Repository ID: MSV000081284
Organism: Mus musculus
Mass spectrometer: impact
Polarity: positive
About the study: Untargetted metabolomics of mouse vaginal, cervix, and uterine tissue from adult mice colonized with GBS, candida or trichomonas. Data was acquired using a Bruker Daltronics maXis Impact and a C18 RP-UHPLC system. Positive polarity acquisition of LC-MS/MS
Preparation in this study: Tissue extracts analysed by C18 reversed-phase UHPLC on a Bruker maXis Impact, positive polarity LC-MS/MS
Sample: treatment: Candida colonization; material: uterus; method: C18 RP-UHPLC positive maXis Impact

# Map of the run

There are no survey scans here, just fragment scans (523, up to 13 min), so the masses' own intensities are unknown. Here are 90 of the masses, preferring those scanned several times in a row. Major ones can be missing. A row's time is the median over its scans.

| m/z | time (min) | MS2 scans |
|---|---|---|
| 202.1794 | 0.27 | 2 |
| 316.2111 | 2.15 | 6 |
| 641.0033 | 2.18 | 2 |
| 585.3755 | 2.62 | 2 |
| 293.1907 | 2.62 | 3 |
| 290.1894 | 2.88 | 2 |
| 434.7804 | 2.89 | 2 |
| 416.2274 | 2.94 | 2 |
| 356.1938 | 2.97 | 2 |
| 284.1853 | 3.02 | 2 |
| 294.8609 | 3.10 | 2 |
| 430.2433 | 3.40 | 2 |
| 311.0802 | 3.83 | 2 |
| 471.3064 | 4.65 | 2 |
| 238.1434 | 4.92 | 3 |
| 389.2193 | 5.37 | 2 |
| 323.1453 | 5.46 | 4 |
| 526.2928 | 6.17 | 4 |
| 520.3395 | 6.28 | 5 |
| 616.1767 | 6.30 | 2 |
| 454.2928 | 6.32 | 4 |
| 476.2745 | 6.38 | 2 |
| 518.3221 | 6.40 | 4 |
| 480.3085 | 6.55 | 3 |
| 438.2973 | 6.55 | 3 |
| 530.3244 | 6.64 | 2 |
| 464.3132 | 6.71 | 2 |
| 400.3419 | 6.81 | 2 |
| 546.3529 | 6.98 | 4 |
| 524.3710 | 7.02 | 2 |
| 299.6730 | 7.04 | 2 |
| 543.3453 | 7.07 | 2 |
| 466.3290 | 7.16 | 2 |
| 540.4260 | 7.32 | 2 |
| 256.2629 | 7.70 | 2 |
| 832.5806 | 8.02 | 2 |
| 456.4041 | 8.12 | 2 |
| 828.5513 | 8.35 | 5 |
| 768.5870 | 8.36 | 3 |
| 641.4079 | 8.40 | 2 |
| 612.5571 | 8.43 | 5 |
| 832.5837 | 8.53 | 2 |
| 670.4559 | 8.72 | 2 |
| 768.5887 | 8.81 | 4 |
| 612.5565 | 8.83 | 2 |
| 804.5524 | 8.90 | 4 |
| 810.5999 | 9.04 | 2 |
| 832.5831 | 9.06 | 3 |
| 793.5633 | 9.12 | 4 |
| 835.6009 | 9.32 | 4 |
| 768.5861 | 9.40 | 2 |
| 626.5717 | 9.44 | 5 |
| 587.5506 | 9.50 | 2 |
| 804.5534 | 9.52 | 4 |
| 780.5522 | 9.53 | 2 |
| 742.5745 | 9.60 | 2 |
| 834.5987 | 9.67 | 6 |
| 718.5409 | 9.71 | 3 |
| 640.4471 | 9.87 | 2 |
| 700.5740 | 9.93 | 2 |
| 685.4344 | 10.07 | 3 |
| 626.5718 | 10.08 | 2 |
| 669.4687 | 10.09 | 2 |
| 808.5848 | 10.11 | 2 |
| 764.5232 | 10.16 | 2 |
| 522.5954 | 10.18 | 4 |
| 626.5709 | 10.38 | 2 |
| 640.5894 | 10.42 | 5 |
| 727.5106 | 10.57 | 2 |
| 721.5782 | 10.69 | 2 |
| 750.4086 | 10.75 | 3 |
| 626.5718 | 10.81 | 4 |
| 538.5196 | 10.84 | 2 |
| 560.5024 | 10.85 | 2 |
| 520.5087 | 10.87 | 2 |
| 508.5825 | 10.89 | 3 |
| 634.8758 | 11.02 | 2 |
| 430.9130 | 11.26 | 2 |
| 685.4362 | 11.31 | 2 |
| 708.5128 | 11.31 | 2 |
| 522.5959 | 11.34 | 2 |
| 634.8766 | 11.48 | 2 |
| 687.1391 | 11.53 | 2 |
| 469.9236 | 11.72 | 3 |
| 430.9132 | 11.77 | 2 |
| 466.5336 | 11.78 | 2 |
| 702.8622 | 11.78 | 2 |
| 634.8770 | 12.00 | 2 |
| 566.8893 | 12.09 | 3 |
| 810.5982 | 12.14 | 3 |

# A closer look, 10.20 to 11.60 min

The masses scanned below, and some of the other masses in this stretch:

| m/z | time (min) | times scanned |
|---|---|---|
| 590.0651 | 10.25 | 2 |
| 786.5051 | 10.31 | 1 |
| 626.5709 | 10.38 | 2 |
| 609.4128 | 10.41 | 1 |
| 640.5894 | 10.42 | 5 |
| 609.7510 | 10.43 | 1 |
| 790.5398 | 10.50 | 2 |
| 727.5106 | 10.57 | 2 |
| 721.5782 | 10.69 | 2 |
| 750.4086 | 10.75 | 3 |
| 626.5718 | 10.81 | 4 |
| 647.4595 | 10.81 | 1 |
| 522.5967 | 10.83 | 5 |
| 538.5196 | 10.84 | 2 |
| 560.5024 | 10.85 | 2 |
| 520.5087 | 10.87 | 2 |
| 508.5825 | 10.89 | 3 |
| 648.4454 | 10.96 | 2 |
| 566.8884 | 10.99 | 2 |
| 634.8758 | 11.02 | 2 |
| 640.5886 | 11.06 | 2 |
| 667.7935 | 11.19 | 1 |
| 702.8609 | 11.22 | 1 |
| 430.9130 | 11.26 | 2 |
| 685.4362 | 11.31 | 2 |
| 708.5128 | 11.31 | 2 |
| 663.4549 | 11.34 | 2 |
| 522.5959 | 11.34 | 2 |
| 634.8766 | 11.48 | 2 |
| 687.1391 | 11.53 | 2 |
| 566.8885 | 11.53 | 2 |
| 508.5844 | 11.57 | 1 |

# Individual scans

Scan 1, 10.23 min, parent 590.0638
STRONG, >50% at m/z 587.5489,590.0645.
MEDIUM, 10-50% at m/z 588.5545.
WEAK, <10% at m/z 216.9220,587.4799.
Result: Reads as inorganic or metal-containing ion. This scan alone may not settle the call. (p = 0.78)

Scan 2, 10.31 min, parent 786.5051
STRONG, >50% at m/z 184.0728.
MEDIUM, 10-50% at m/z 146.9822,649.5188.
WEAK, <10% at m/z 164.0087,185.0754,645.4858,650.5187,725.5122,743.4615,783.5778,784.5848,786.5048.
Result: Fragments: 164.0087 C2H8NNaO4P+, 146.9822 C2H5NaO4P+. Tentative composition C43H74NNaO8P+. (p = 0.52)

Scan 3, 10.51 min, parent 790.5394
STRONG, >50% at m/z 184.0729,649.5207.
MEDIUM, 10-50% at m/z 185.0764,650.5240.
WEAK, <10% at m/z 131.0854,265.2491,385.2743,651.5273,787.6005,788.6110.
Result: Assigned ions: 650.5240 C39H73NO4P+, 649.5207 C43H69O4+. Ion formula C45H77NO8P+; adduct and structure open. (p = 1.00) Likely class: Glycerophospholipids.

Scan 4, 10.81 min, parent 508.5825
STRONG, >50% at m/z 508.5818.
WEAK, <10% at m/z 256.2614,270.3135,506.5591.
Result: Ion formula C35H74N+; adduct and structure open. This scan alone may not settle the call.

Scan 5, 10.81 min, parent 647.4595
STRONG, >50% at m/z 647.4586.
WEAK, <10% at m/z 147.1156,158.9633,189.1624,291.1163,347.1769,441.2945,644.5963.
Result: Ion C42H64O3P+, likely [M+H]+ of C42H63O3P; structure open. (p = 0.93) Likely class: Benzene and substituted derivatives.

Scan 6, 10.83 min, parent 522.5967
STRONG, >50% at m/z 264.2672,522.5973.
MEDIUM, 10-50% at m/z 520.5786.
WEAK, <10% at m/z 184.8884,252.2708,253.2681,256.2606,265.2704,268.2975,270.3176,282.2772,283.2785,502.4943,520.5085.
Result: Ion formula C36H76N+; adduct and structure open. This scan alone may not settle the call.

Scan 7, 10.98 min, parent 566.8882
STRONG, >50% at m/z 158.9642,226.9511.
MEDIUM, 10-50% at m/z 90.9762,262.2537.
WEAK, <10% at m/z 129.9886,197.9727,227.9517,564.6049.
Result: Reads as salt cluster ion. (p = 0.80)

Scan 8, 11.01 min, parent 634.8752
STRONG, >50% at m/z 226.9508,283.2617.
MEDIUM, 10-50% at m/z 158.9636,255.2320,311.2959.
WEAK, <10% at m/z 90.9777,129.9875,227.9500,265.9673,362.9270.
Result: Reads as salt cluster ion. (p = 0.80)

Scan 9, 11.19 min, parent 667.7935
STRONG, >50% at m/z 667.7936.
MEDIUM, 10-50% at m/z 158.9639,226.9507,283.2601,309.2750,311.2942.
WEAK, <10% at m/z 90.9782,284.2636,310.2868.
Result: Reads as inorganic or metal-containing ion. This scan alone may not settle the call. (p = 0.78)

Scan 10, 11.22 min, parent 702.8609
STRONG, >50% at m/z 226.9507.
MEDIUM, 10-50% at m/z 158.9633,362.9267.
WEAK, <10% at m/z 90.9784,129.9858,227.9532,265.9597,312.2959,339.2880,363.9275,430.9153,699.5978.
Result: Reads as salt cluster ion. This scan alone may not settle the call. (p = 0.79)

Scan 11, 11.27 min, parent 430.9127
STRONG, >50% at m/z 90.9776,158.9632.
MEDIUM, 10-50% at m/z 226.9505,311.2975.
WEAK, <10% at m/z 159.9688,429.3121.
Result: Reads as salt cluster ion. (p = 0.80)

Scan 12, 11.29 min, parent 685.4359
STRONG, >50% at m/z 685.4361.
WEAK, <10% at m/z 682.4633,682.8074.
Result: Ion formula C42H63NaO4P+; adduct and structure open. This ion alone may not settle the call.

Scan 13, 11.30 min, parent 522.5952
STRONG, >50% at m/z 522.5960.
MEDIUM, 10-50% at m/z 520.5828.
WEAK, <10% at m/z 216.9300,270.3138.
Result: Ion formula C36H76N+; adduct and structure open.

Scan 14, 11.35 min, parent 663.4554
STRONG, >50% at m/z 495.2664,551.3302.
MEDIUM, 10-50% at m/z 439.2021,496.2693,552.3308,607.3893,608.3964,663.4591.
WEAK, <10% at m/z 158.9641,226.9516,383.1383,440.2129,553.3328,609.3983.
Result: Assigned product ions: 607.3893 C38H56O4P+, 551.3302 C34H48O4P+, 495.2664 C30H40O4P+, 439.2021 C26H32O4P+, 383.1383 C22H24O4P+. Putatively Tris(2,4-di-tert-butylphenyl)phosphate (C42H63O4P, [M+H]+): CC(C)(C)c1ccc(OP(=O)(Oc2ccc(C(C)(C)C)cc2C(C)(C)C)Oc2ccc(C(C)(C)C)cc2C(C)(C)C)c(C(C)(C)C)c1. Belongs to Organic acids and derivatives / Organic phosphoric acids and derivatives.

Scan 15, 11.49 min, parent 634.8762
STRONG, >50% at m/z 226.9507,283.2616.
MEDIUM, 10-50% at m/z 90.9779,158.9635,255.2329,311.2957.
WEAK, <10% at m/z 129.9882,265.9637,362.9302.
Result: Reads as salt cluster ion. (p = 0.80)

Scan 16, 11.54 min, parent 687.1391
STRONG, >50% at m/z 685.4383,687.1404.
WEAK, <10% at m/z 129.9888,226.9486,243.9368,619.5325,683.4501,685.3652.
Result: Reads as inorganic or metal-containing ion. This scan alone may not settle the call. (p = 0.78)

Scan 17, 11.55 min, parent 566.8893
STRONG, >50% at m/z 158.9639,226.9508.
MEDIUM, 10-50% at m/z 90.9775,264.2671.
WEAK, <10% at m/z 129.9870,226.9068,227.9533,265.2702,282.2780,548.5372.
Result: Reads as salt cluster ion. (p = 0.80)

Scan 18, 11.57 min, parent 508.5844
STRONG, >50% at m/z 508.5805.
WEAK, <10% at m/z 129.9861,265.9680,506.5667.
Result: Reads as inorganic or metal-containing ion. This scan alone may not settle the call. (p = 0.75)

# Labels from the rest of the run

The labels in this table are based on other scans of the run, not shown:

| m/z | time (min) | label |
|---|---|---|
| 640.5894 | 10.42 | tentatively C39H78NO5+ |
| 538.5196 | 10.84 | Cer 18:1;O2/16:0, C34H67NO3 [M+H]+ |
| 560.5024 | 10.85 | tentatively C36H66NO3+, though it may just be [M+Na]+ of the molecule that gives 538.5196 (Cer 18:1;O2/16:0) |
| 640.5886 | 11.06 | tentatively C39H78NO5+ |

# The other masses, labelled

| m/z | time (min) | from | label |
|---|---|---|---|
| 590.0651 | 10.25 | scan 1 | probably an inorganic or metal-containing ion |
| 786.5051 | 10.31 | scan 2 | tentatively C43H74NNaO8P+ |
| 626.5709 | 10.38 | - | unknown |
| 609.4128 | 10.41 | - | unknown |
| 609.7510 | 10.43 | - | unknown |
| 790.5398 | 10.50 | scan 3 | C45H77NO8P+ |
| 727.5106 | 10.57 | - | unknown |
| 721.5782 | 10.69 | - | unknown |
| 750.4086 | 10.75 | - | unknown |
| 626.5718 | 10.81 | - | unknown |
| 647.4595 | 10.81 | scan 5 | probably C42H63O3P [M+H]+ |
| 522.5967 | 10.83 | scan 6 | probably C36H76N+ |
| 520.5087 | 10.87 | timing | probably [M+H-H2O]+ of the molecule that gives 538.5196 (Cer 18:1;O2/16:0) |
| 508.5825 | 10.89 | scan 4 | probably C35H74N+ |
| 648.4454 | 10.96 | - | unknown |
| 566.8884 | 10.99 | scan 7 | probably a salt cluster ion |
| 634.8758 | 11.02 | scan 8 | probably a salt cluster ion |
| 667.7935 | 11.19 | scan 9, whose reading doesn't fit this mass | unknown |
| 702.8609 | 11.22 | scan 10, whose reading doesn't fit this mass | unknown |
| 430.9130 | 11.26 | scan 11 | probably a salt cluster ion |
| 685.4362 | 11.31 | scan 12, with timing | probably [M+Na]+ of the molecule that gives 663.4549 (putatively Tris(2,4-di-tert-butylphenyl)phosphate), usually a lab contaminant |
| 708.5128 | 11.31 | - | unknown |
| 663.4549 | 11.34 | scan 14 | putatively Tris(2,4-di-tert-butylphenyl)phosphate, C42H63O4P [M+H]+, usually a lab contaminant |
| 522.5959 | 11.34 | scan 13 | probably C36H76N+ |
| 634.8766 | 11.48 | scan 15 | probably a salt cluster ion |
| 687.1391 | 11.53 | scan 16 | probably an inorganic or metal-containing ion |
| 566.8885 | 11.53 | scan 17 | probably a salt cluster ion |
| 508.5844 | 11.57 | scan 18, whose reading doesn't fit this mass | unknown |

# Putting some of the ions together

- At 10.84 min, 2 masses probably come from one molecule, Cer 18:1;O2/16:0 (C34H67NO3): 538.5196 [M+H]+ and 520.5087 [M+H-H2O]+.
- At 11.34 min, 2 masses probably come from one molecule, putatively Tris(2,4-di-tert-butylphenyl)phosphate (C42H63O4P), usually a lab contaminant: 663.4549 [M+H]+ and 685.4362 [M+Na]+.